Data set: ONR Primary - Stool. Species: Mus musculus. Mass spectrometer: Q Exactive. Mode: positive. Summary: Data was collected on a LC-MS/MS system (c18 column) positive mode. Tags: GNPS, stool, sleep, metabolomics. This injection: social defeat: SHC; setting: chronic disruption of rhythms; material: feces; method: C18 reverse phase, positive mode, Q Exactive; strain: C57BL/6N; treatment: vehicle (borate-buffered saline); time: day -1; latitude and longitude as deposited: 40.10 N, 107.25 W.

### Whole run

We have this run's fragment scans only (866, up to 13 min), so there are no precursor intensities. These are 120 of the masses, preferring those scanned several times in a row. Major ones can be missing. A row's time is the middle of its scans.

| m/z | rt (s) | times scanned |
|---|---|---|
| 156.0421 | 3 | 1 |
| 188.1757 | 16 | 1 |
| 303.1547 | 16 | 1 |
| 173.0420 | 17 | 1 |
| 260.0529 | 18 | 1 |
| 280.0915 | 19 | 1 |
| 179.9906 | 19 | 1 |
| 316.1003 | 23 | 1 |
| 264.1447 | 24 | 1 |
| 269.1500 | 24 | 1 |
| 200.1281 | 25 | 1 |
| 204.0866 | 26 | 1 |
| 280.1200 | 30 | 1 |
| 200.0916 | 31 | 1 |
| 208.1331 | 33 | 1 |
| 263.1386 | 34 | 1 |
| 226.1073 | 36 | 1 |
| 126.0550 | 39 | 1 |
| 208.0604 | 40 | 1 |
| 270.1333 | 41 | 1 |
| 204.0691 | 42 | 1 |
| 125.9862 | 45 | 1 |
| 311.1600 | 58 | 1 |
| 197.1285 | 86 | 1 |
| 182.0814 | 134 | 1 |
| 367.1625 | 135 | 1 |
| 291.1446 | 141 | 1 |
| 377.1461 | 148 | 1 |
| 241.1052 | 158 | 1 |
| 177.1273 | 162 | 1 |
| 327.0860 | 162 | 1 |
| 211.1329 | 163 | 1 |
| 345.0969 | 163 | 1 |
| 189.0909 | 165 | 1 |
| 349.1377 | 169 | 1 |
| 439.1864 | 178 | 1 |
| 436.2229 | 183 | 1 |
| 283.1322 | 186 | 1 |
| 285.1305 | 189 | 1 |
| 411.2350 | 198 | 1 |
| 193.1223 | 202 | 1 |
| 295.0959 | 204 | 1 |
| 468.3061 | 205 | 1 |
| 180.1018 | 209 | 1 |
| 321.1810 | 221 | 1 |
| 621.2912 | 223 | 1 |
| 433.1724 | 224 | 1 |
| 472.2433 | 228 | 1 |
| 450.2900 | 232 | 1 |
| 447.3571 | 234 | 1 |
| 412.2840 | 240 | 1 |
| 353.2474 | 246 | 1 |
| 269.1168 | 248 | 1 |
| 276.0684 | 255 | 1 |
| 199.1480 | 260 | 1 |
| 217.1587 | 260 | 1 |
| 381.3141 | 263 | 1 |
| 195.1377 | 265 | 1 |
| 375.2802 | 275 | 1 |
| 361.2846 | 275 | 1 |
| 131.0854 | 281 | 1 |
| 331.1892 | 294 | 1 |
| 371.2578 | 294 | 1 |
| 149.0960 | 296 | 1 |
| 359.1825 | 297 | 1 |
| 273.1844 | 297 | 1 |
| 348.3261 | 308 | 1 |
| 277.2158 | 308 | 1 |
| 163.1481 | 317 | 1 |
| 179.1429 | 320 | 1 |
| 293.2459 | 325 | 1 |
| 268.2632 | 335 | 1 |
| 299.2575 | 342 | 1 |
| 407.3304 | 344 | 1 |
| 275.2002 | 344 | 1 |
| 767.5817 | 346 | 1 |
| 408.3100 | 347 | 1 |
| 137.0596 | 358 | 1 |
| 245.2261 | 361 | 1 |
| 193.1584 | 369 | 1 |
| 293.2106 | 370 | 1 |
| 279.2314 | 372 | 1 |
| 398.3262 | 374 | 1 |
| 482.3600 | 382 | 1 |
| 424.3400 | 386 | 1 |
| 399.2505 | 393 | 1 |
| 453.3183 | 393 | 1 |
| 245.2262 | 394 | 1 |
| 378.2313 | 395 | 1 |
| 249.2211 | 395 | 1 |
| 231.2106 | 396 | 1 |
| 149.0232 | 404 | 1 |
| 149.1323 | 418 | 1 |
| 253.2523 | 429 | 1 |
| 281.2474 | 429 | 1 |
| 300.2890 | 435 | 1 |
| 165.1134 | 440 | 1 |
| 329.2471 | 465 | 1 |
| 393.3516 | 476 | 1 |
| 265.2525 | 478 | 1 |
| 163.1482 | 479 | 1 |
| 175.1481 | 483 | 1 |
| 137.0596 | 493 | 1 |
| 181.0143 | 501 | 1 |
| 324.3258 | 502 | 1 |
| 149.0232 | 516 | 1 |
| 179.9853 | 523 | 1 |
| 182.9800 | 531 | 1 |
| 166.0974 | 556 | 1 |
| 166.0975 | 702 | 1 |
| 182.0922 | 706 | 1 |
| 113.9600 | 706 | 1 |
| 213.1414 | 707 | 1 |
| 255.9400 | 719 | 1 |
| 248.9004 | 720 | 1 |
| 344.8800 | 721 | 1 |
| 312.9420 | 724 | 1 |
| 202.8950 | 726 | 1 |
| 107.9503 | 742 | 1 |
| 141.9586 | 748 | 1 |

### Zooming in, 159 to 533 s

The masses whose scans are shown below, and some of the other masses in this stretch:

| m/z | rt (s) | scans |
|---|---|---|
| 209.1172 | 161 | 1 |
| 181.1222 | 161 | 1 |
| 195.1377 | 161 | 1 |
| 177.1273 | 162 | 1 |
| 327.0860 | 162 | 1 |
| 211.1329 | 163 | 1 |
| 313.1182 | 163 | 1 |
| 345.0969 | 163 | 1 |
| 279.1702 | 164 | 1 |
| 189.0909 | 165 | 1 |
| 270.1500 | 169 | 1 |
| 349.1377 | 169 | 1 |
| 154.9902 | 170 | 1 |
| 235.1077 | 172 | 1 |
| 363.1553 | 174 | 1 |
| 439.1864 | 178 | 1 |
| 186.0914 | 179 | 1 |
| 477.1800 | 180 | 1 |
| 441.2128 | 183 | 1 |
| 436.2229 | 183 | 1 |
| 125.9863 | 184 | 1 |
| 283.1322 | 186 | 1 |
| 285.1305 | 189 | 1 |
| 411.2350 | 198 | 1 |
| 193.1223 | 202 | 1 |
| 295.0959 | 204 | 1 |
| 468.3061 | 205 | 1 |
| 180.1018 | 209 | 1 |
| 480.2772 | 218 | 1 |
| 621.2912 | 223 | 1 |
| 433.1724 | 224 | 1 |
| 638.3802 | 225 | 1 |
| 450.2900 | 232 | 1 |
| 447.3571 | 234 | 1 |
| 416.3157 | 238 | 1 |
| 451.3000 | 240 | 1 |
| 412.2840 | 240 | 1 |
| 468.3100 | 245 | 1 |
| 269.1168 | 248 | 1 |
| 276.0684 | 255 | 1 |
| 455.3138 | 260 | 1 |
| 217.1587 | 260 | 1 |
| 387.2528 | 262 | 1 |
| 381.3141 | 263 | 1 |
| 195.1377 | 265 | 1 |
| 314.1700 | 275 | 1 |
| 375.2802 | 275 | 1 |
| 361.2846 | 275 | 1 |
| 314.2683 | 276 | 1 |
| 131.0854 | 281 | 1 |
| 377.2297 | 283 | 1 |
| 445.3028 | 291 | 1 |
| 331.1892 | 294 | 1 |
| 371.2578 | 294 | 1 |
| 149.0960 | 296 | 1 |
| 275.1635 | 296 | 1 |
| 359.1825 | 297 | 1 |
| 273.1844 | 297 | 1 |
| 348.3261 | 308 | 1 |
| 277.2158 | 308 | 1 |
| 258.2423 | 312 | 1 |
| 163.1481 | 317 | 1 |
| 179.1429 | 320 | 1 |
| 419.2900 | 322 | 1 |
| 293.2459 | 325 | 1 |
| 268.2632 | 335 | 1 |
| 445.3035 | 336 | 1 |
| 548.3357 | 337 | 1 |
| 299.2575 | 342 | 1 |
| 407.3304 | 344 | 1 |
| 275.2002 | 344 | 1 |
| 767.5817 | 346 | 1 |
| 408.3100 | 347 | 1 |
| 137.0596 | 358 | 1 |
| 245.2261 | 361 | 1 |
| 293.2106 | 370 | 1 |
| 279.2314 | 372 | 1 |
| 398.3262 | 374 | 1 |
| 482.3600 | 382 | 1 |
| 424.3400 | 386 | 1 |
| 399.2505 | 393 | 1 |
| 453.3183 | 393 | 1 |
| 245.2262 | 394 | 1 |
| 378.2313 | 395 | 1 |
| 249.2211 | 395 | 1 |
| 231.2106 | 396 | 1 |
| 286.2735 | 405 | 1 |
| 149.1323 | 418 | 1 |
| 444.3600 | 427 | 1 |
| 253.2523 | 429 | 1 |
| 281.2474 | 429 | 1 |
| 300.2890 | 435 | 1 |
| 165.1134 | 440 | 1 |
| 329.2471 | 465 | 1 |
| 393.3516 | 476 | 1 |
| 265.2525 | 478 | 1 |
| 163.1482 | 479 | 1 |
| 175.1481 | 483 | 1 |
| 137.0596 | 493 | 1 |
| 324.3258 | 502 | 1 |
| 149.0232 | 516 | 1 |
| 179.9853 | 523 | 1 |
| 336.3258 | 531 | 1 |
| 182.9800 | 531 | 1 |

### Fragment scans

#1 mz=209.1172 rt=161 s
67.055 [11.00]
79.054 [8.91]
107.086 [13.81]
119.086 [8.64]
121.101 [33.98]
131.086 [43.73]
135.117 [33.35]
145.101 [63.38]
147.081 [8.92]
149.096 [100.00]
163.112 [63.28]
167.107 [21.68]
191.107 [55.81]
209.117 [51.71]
Tentatively 12-hydroxyjasmonic acid, O=C(O)CC1CCC(=O)C1CC=CCCO or a related isomer (C12H18O4, [M+H-H2O]+).
Ranked candidates for C12H18O4 [M+H-H2O]+:
12-hydroxyjasmonic acid, O=C(O)CC1CCC(=O)C1CC=CCCO: 22%
4'-hydroxyjasmonic acid, CC(O)C=CCC1C(=O)CCC1CC(=O)O: 6%
something else: 72%
Fragment ions:
209.117 C12H17O3+ precursor
191.107 C12H15O2+ (H2O lost)
167.107 C10H15O2+ (C2H2O lost)
163.112 C11H15O+ (CH2O2 lost)
149.096 C10H13O+ (C2H4O2 lost)
147.081 C10H11O+ (C2H6O2 lost)
145.101 C11H13+ (CH2O2 + H2O lost)
135.117 C10H15+ (C2H2O3 lost)
131.086 C10H11+ (C2H6O3 lost)
121.101 C9H13+ (C3H4O3 lost)
119.086 C9H11+ (C3H6O3 lost)
107.086 C8H11+ (C4H6O3 lost)
79.054 C6H7+ (C6H10O3 lost)
67.055 C5H7+ (C7H10O3 lost)

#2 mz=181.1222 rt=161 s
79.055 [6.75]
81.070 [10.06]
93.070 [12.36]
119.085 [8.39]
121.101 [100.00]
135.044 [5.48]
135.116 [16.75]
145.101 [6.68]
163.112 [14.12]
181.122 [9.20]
C11H17O2+; most likely C11H16O2 as [M+H]+. No structure assigned.
Fragment ions:
181.122 C11H17O2+ precursor
163.112 C11H15O+ (H2O lost)
145.101 C11H13+ (2 H2O lost)
135.116 C10H15+ (CH2O2 lost)
121.101 C9H13+ (C2H4O2 lost)
119.085 C9H11+ (C2H6O2 lost)
93.070 C7H9+ (C4H8O2 lost)
81.070 C6H9+ (C5H8O2 lost)
79.055 C6H7+ (C5H10O2 lost)

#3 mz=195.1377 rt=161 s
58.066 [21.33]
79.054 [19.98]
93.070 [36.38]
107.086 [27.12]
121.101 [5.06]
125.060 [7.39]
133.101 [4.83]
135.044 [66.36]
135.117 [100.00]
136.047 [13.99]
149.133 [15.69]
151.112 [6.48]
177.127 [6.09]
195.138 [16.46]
C12H19O2+; most likely C12H18O2 as [M+H]+. No structure assigned.
Ranked candidates:
C=C(C)C1CC=C(C)C(OC(C)=O)C1 as [M+H]+: 34%
cucurbic acid, CCC=CCC1C(O)CCC1CC(=O)O as [M+H-H2O]+: 4%
something else: 62%
Fragment ions:
195.138 C12H19O2+ precursor
177.127 C12H17O+ (H2O lost)
151.112 C10H15O+ (C2H4O lost)
149.133 C11H17+ (CH2O2 lost)
135.117 C10H15+ (C2H4O2 lost)
133.101 C10H13+ (C2H6O2 lost)
125.060 C7H9O2+ (C5H10 lost)
121.101 C9H13+ (C3H6O2 lost)
107.086 C8H11+ (C4H8O2 lost)
93.070 C7H9+ (C5H10O2 lost)
79.054 C6H7+ (C6H12O2 lost)

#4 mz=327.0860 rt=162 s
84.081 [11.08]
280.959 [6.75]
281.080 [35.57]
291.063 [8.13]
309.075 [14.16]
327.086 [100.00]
Neutral losses: H2O to 309.075, CH2O2 to 281.080. By mass alone: 84.081 C5H10N+. Often a marker: 84.081 (lysine or pipecolate immonium); isomers are possible. No confident formula. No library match.

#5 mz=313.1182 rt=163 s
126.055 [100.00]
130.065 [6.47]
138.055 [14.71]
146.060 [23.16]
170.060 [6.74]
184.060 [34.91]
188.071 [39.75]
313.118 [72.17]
[M+H]+ of C17H16N2O4; best candidate, uncertain: Calipyridone C, Cc1cc(O)cc(=O)n1C(Cc1c[nH]c2ccccc12)C(=O)O.
Ranked candidates for C17H16N2O4 [M+H]+:
Calipyridone C, Cc1cc(O)cc(=O)n1C(Cc1c[nH]c2ccccc12)C(=O)O: 52%
something else: 48%
Fragment ions:
313.118 C17H17N2O4+ precursor
188.071 C11H10NO2+ (C6H7NO2 lost)
184.060 C8H10NO4+ (C9H7N lost)
170.060 C11H8NO+ (C6H9NO3 lost)
146.060 C9H8NO+ (C8H9NO3 lost)
138.055 C7H8NO2+ (C10H9NO2 lost)
130.065 C9H8N+ (C8H9NO4 lost)
126.055 C6H8NO2+ (C11H9NO2 lost)

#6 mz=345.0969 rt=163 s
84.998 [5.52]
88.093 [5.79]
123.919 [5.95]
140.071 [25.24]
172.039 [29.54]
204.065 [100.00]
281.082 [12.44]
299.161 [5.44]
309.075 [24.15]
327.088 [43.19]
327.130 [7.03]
Composition C18H17O7+; not identified further. This scan alone may not settle the call. Much of the strong signal is not assigned to this ion.

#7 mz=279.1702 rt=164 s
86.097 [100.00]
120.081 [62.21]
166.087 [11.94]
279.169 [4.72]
Likely H-Leu-Phe-OH, CC(C)CC(N)C(=O)NC(Cc1ccccc1)C(=O)O or a close isomer (C15H22N2O3, [M+H]+).
Ranked candidates for C15H22N2O3 [M+H]+:
H-Leu-Phe-OH, CC(C)CC(N)C(=O)NC(Cc1ccccc1)C(=O)O: 46%
H-Ile-Phe, CCC(C)C(N)C(=O)NC(Cc1ccccc1)C(=O)O: 6%
something else: 48%
Fragment ions:
279.169 C15H23N2O3+ precursor
166.087 C9H12NO2+ (C6H11NO lost)
120.081 C8H10N+ (C7H13NO3 lost)
86.097 C5H12N+ (C10H11NO3 lost)

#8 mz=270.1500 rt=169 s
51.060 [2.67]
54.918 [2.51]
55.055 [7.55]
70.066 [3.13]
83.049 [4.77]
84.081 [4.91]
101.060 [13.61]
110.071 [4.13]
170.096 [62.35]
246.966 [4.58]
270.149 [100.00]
C17H20NO2+; most likely C17H20NO2 as [M]+. No structure assigned.
Ranked candidates for C17H20NO2 [M]+:
O=C(O)CCCC[n+]1ccc(Cc2ccccc2)cc1 (in silico): 9%
O=C(O)CCCC[n+]1cccc(Cc2ccccc2)c1 (in silico): 8%
something else: 83%
Fragment ions:
270.149 C17H20NO2+ precursor
170.096 C12H12N+ (C5H8O2 lost)
101.060 C5H9O2+ (C12H11N lost)
84.081 C5H10N+ (C12H10O2 lost)
83.049 C5H7O+ (C12H13NO lost)
70.066 C4H8N+
55.055 C4H7+

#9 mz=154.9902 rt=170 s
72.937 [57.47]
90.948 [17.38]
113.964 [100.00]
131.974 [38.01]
Likely inorganic or metal-containing ion.

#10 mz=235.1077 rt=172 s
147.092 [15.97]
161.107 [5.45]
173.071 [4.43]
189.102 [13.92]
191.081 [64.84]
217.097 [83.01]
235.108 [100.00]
[M+H]+ of C12H14N2O3; best candidate, uncertain: 4-(2-hydroxyethyl)-6,7-dimethyl-1H-quinoxaline-2,3-dione, Cc1cc2[nH]c(=O)c(=O)n(CCO)c2cc1C.
Ranked candidates for C12H14N2O3 [M+H]+:
4-(2-hydroxyethyl)-6,7-dimethyl-1H-quinoxaline-2,3-dione, Cc1cc2[nH]c(=O)c(=O)n(CCO)c2cc1C: 56%
something else: 44%
Fragment ions:
235.108 C12H15N2O3+ precursor
217.097 C12H13N2O2+ (H2O lost)
191.081 C10H11N2O2+ (C2H4O lost)
189.102 C11H13N2O+ (CH2O2 lost)
173.071 C10H9N2O+ (C2H6O2 lost)
161.107 C10H13N2+ (C2H2O3 lost)
147.092 C9H11N2+ (C3H4O3 lost)

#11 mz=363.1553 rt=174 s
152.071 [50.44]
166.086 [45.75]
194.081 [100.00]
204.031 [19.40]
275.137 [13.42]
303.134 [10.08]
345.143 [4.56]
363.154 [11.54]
Ion formula probably C18H23N2O6+.
Fragment ions:
363.154 C18H23N2O6+ precursor
303.134 C16H19N2O4+ (C2H4O2 lost)
194.081 C10H12NO3+ (C8H11NO3 lost)
166.086 C9H12NO2+ (C9H11NO4 lost)
152.071 C8H10NO2+

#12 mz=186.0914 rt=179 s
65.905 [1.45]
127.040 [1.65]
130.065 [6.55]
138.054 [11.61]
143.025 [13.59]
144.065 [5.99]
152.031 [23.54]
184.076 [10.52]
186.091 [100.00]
By mass alone: 130.065 C9H8N+, 127.040 C6H7O3+. Often a marker: 130.065 (indole methylene); isomers are possible. No confident formula. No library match.

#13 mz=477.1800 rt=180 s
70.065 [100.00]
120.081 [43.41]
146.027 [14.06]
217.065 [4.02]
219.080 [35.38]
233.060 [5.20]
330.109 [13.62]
By mass alone: 120.081 C8H10N+, 70.065 C4H8N+. Often a marker: 120.081 (phenylalanine immonium), 70.065 (proline immonium); isomers are possible. Candidate ion formulas, none certain: C22H29N4O6S+, score 0.14. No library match.

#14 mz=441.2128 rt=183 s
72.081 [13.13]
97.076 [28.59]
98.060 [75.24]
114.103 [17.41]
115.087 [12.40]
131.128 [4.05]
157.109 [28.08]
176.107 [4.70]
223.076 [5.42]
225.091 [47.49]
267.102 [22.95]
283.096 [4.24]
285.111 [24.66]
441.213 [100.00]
C23H29N4O5+; most likely C23H28N4O5 as [M+H]+. No structure assigned.
Ranked candidates for C23H28N4O5 [M+H]+:
N=C(N)NCCCCNC(=O)C1c2cc(CCC(=O)O)ccc2OC1c1ccc(O)cc1 (in silico): 13%
N=C(N)NCCCCNC(=O)C1C(c2ccc(O)cc2)C(C(=O)O)C1c1ccc(O)cc1 (in silico): 3%
something else: 84%
Fragment ions:
441.213 C23H29N4O5+ precursor
285.111 C17H17O4+ (C6H12N4O lost)
283.096 C17H15O4+ (C6H14N4O lost)
267.102 C17H15O3+ (C6H14N4O2 lost)
225.091 C15H13O2+
223.076 C15H11O2+
176.107 C11H14NO+
157.109 C6H13N4O+
131.128 C5H15N4+
115.087 C5H11N2O+
114.103 C5H12N3+
98.060 C5H8NO+
97.076 C5H9N2+
72.081 C4H10N+

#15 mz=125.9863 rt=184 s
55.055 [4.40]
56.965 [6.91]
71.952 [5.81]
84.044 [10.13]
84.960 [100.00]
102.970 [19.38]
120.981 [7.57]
Likely calcium adduct ion: CaC3H4NO2+.

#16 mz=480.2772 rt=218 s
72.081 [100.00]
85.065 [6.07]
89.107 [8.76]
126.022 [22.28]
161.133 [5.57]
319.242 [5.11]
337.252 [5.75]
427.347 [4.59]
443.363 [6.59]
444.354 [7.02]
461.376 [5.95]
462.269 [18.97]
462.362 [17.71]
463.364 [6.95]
Ion formula probably C26H42NO5S+.
Fragment ions:
462.269 C26H40NO4S+ (H2O lost)
337.252 C24H33O+
319.242 C24H31+
161.133 C12H17+
126.022 C2H8NO3S+
85.065 C5H9O+
72.081 C4H10N+

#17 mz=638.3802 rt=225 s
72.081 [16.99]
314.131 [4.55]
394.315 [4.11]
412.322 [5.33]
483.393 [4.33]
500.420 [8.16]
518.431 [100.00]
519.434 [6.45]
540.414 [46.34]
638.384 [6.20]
C31H57N3NaO7S+; most likely C31H57N3O7S as [M+Na]+. No structure assigned. This ion alone may not settle the call.
Fragment ions:
638.384 C31H57N3NaO7S+ precursor
540.414 C31H55N3NaO3+ (H2O4S lost)
518.431 C29H57N3NaO3+ (C2O4S lost)
500.420 C29H55N3NaO2+ (C2H2O5S lost)
483.393 C29H52N2NaO2+ (C2H5NO5S lost)
412.322 C22H47NNaO2S+
72.081 C4H10N+

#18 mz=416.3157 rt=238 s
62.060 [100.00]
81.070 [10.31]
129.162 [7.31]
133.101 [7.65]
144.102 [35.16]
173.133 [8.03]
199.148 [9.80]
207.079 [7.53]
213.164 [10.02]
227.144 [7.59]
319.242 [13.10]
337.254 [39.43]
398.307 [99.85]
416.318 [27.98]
Likely CC(CCC(=O)OCCN)C1CCC2C3C(O)CC4CC(O)CCC4(C)C3CC(O)C12C (C26H45NO5, [M+H-2H2O]+). Likely class: Steroids and steroid derivatives.
Ranked candidates for C26H45NO5 [M+H-2H2O]+:
CC(CCC(=O)OCCN)C1CCC2C3C(O)CC4CC(O)CCC4(C)C3CC(O)C12C: 82%
something else: 18%
Fragment ions:
416.318 C26H42NO3+ precursor
398.307 C26H40NO2+ (H2O lost)
337.254 C24H33O+
319.242 C24H31+
227.144 C16H19O+ (C10H23NO2 lost)
213.164 C16H21+
199.148 C15H19+
173.133 C13H17+
144.102 C7H14NO2+ (piece *C(C)CCC(=O)OCCN)
133.101 C10H13+
81.070 C6H9+
62.060 C2H8NO+

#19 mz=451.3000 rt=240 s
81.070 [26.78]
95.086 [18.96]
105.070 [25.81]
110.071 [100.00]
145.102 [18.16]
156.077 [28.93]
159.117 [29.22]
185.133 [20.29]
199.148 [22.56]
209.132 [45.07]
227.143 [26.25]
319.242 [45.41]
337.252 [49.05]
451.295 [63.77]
By mass alone: 159.117 C12H15+, 156.077 C6H10N3O2+, 145.102 C11H13+, 110.071 C5H8N3+, 105.070 C8H9+, 95.086 C7H11+, 81.070 C6H9+. Often a marker: 110.071 (histidine immonium); isomers are possible. No confident formula. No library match.

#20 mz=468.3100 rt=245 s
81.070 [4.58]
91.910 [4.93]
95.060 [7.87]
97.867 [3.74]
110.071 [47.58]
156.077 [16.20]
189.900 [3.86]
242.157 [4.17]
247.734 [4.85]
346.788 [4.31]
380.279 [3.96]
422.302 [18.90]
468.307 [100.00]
By mass alone: 156.077 C6H10N3O2+, 110.071 C5H8N3+, 95.060 C5H7N2+, 81.070 C6H9+. Often a marker: 110.071 (histidine immonium); isomers are possible. No confident formula. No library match.

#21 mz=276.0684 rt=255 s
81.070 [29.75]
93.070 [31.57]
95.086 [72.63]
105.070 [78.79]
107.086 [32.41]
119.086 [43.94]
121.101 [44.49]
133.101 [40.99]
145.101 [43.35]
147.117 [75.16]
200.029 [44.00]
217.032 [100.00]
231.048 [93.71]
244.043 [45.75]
Ion formula probably C14H14NO3S+. This scan alone may not settle the call.
Fragment ions:
244.043 C13H10NO2S+ (CH4O lost)
231.048 C13H11O2S+ (CH3NO lost)
217.032 C12H9O2S+ (C2H5NO lost)
200.029 C12H8OS+•
145.101 C11H13+ (C3HNO3S lost)
119.086 C9H11+ (C5H3NO3S lost)
107.086 C8H11+ (C6H3NO3S lost)
105.070 C8H9+ (C6H5NO3S lost)
93.070 C7H9+ (C7H5NO3S lost)
81.070 C6H9+ (C8H5NO3S lost)

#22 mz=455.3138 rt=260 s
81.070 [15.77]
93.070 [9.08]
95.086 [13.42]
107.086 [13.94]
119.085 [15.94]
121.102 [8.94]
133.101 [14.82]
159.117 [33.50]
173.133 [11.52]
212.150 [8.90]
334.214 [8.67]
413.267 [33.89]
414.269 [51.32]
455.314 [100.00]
Composition C29H43O4+; not identified further. This scan alone may not settle the call.
Fragment ions:
455.314 C29H43O4+ precursor
413.267 C26H37O4+ (C3H6 lost)
334.214 C20H30O4+•
173.133 C13H17+
159.117 C12H15+
133.101 C10H13+
121.102 C9H13+
119.085 C9H11+
107.086 C8H11+
95.086 C7H11+
93.070 C7H9+
81.070 C6H9+

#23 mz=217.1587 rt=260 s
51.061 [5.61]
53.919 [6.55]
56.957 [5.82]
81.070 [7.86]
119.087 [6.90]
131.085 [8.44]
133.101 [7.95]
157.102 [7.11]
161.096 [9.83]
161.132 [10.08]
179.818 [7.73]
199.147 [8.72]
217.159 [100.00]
Composition C15H21O+; not identified further.
Fragment ions:
217.159 C15H21O+ precursor
199.147 C15H19+ (H2O lost)
161.132 C12H17+ (C3H4O lost)
161.096 C11H13O+ (C4H8 lost)
133.101 C10H13+ (C5H8O lost)
131.085 C10H11+ (C5H10O lost)
81.070 C6H9+ (C9H12O lost)

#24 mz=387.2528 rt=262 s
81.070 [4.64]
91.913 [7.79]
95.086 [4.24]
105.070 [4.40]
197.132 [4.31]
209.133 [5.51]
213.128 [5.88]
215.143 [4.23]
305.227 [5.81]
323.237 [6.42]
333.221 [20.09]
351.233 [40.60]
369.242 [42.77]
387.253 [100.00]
Composition C24H35O4+; not identified further.
Fragment ions:
387.253 C24H35O4+ precursor
369.242 C24H33O3+ (H2O lost)
351.233 C24H31O2+ (2 H2O lost)
333.221 C24H29O+ (3 H2O lost)
323.237 C23H31O+ (CH2O2 + H2O lost)
305.227 C23H29+
215.143 C15H19O+ (C9H16O3 lost)
213.128 C15H17O+ (C9H18O3 lost)
209.133 C16H17+ (C8H18O4 lost)
197.132 C15H17+ (C9H18O4 lost)
105.070 C8H9+
95.086 C7H11+
81.070 C6H9+

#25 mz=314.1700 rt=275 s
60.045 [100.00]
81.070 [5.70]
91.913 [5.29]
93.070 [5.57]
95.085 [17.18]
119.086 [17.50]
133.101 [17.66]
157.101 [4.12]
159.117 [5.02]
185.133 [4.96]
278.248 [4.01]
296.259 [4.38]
By mass alone: 159.117 C12H15+, 133.101 C10H13+, 119.086 C9H11+, 95.085 C7H11+, 93.070 C7H9+, 81.070 C6H9+, 60.045 C2H6NO+. Candidate ion formulas, none certain: C14H24N3O5+, score 0.21. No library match.

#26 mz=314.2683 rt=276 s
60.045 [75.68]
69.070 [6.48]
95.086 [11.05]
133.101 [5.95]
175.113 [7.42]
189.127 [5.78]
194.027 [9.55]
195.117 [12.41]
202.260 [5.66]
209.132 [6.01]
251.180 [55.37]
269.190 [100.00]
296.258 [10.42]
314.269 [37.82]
Composition C18H36NO3+; not identified further. This scan alone may not settle the call. Much of the strong signal is not assigned to this ion.

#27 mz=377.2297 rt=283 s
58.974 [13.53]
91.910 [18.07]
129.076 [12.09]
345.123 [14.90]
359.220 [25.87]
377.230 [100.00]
C20H34NaO5+; most likely C20H34O5 as [M+Na]+. No structure assigned.

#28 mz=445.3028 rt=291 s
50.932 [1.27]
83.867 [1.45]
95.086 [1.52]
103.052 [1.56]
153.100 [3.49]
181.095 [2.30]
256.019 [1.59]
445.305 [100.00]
Ion formula probably C24H42N2NaO4+.
Fragment ions:
445.305 C24H42N2NaO4+ precursor
181.095 C7H14N2NaO2+
153.100 C6H14N2NaO+
95.086 C7H11+

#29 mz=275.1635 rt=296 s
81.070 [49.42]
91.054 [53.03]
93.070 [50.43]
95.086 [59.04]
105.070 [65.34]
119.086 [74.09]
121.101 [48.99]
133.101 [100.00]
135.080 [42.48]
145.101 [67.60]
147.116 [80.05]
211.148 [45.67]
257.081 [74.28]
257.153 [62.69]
Composition C17H23O3+; not identified further. This scan alone may not settle the call.
Fragment ions:
257.153 C17H21O2+ (H2O lost)
211.148 C16H19+ (CH2O2 + H2O lost)
147.116 C11H15+ (C6H8O3 lost)
145.101 C11H13+ (C6H10O3 lost)
135.080 C9H11O+ (C8H12O2 lost)
133.101 C10H13+ (C7H10O3 lost)
121.101 C9H13+ (C8H10O3 lost)
119.086 C9H11+ (C8H12O3 lost)
105.070 C8H9+ (C9H14O3 lost)
95.086 C7H11+ (C10H12O3 lost)
93.070 C7H9+ (C10H14O3 lost)
91.054 C7H7+ (C10H16O3 lost)
81.070 C6H9+ (C11H14O3 lost)

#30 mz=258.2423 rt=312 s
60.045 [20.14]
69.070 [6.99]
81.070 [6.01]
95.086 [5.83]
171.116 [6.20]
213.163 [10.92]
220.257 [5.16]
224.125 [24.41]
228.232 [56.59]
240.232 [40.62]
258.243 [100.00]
C15H32NO2+; most likely C15H31NO2 as [M+H]+. No structure assigned.
Fragment ions:
258.243 C15H32NO2+ precursor
240.232 C15H30NO+ (H2O lost)
228.232 C14H30NO+ (CH2O lost)
95.086 C7H11+
81.070 C6H9+
69.070 C5H9+ (C10H23NO2 lost)
60.045 C2H6NO+ (C13H26O lost)

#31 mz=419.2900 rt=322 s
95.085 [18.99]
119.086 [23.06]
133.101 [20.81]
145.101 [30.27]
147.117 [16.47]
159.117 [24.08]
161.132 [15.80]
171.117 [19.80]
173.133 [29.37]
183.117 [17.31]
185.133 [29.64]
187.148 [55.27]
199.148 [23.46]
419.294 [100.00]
Ion formula probably C27H40NaO2+. This ion alone may not settle the call.
Fragment ions:
419.294 C27H40NaO2+ precursor
199.148 C15H19+
187.148 C14H19+
185.133 C14H17+
183.117 C14H15+
173.133 C13H17+
171.117 C13H15+
161.132 C12H17+
159.117 C12H15+
147.117 C11H15+
145.101 C11H13+
133.101 C10H13+
119.086 C9H11+
95.085 C7H11+

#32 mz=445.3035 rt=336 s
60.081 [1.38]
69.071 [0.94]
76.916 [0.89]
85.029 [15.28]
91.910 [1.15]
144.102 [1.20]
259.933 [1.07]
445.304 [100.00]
By mass alone: 144.102 C7H14NO2+, 85.029 C4H5O2+, 60.081 C3H10N+. Often a marker: 85.029 (the acylcarnitine marker); isomers are possible. No confident formula. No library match.

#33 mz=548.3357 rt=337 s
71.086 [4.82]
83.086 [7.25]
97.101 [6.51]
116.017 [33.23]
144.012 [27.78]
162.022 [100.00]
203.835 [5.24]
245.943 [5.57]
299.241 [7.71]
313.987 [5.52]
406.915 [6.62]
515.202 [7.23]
By mass alone: 97.101 C7H13+, 83.086 C6H11+. No confident formula. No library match.

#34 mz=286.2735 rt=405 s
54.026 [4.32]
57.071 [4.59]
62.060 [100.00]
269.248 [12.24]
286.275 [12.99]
Tentatively Pentadecanoyl Ethanolamide, CCCCCCCCCCCCCCC(=O)NCCO or a related isomer (C17H35NO2, [M+H]+).
Fragment ions:
286.275 C17H36NO2+ precursor
269.248 C17H33O2+ (NH3 lost)
62.060 C2H8NO+
57.071 C4H9+

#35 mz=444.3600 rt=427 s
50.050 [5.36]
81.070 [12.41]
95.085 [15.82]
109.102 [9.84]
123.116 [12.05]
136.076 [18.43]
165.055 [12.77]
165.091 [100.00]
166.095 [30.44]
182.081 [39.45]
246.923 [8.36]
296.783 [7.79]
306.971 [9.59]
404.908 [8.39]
By mass alone: 136.076 C8H10NO+, 123.116 C9H15+, 109.102 C8H13+, 95.085 C7H11+, 81.070 C6H9+. Often a marker: 136.076 (tyrosine immonium); isomers are possible. No confident formula. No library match.

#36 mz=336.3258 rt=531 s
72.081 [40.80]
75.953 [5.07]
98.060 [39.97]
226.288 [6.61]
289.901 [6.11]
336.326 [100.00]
Likely the lipid FA 18:1 amide of pyrrolidine (C22H41NO, [M+H]+).
Fragment ions:
336.326 C22H42NO+ precursor
98.060 C5H8NO+
72.081 C4H10N+

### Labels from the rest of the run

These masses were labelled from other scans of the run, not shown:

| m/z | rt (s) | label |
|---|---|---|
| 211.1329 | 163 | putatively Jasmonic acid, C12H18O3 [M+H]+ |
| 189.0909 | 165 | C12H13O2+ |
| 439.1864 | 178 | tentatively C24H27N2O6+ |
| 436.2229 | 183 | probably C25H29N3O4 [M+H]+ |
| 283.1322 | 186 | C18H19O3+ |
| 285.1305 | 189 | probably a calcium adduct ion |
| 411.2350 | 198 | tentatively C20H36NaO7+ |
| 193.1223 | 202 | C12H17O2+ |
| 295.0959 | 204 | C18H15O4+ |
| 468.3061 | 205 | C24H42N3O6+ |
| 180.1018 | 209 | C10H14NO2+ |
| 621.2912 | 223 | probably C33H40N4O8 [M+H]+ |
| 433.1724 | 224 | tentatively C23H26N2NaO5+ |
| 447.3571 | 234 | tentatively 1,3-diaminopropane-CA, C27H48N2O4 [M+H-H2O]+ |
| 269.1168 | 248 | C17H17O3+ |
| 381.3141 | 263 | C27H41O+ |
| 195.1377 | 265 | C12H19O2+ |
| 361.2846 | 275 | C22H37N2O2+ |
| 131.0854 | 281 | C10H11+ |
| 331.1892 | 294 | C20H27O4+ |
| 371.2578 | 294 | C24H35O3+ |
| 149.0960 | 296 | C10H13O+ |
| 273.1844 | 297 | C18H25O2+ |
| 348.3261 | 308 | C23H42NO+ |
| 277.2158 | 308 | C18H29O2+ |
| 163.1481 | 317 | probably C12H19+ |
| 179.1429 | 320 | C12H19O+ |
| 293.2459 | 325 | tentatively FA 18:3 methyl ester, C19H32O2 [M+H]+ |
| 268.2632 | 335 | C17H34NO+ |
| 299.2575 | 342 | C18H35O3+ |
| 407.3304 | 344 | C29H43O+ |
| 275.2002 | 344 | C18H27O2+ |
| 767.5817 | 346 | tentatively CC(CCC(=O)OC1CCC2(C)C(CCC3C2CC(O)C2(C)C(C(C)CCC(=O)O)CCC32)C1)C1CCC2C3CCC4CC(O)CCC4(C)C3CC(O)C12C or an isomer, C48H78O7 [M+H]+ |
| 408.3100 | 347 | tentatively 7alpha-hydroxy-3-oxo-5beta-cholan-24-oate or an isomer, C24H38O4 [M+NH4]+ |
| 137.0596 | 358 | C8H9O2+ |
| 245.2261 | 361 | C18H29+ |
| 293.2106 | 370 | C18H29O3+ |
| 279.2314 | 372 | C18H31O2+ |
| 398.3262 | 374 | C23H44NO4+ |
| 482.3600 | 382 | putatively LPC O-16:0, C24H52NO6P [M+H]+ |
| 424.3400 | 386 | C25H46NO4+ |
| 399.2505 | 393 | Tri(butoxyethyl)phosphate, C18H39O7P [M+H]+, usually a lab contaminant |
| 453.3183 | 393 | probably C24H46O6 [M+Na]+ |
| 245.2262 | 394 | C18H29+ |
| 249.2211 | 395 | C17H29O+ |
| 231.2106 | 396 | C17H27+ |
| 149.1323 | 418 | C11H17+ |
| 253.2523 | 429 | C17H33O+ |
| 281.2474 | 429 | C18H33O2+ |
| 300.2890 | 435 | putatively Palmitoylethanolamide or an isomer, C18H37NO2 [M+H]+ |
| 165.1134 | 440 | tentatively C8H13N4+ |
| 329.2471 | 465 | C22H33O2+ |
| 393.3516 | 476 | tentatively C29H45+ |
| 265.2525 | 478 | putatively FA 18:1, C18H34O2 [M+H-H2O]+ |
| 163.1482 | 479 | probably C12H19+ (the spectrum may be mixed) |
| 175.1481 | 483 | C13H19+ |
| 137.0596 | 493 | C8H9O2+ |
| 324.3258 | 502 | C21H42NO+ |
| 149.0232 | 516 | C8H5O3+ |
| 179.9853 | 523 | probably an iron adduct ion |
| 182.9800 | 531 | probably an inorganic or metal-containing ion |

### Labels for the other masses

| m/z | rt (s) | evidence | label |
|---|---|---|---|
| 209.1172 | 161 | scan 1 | tentatively 12-hydroxyjasmonic acid or an isomer, C12H18O4 [M+H-H2O]+ |
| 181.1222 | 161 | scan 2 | probably C11H16O2 [M+H]+ |
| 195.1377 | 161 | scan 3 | probably C12H18O2 [M+H]+ |
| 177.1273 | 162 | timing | probably [M+H-H2O]+ of the molecule that gives 195.1377 (C12H18O2) |
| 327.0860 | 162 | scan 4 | unknown |
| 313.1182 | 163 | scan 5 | tentatively Calipyridone C, C17H16N2O4 [M+H]+ |
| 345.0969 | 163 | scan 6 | probably C18H17O7+ (the spectrum may be mixed) |
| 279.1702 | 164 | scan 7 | likely H-Leu-Phe-OH or an isomer, C15H22N2O3 [M+H]+ |
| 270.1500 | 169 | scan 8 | probably C17H20NO2 [M]+ |
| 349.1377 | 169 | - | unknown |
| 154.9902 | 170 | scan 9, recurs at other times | probably an inorganic or metal-containing ion (perhaps background, or a peak's tail) |
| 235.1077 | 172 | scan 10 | tentatively 4-(2-hydroxyethyl)-6,7-dimethyl-1H-quinoxaline-2,3-dione, C12H14N2O3 [M+H]+ |
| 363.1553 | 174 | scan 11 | tentatively C18H23N2O6+ |
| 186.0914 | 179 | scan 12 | unknown |
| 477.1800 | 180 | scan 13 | unknown |
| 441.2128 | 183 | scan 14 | probably C23H28N4O5 [M+H]+ |
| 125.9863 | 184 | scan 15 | probably a calcium adduct ion |
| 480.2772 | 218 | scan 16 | tentatively C26H42NO5S+ |
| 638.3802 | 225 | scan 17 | probably C31H57N3O7S [M+Na]+ |
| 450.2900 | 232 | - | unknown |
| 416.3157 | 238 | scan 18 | likely CC(CCC(=O)OCCN)C1CCC2C3C(O)CC4CC(O)CCC4(C)C3CC(O)C12C, C26H45NO5 [M+H-2H2O]+ |
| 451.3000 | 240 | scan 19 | unknown |
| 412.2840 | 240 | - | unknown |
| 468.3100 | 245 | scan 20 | unknown |
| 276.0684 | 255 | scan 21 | tentatively C14H14NO3S+ |
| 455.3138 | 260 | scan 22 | probably C29H43O4+ |
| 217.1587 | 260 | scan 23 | C15H21O+ |
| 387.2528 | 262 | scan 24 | C24H35O4+ |
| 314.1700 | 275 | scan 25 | unknown |
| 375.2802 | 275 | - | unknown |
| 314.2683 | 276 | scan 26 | probably C18H36NO3+ (the spectrum may be mixed) |
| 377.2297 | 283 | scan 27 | probably C20H34O5 [M+Na]+ |
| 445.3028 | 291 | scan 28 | tentatively C24H42N2NaO4+ |
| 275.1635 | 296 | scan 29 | probably C17H23O3+ |
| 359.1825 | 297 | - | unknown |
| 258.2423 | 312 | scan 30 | probably C15H31NO2 [M+H]+ |
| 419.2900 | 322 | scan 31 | tentatively C27H40NaO2+ |
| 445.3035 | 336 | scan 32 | unknown |
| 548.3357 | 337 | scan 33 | unknown |
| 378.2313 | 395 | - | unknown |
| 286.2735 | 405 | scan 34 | tentatively Pentadecanoyl Ethanolamide or an isomer, C17H35NO2 [M+H]+ |
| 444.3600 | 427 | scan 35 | unknown |
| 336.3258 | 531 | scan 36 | likely FA 18:1 amide of pyrrolidine, C22H41NO [M+H]+, usually a lab contaminant |

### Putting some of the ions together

- At 161 s, 2 masses probably come from one molecule, C12H18O2: 195.1377 [M+H]+ and 177.1273 [M+H-H2O]+.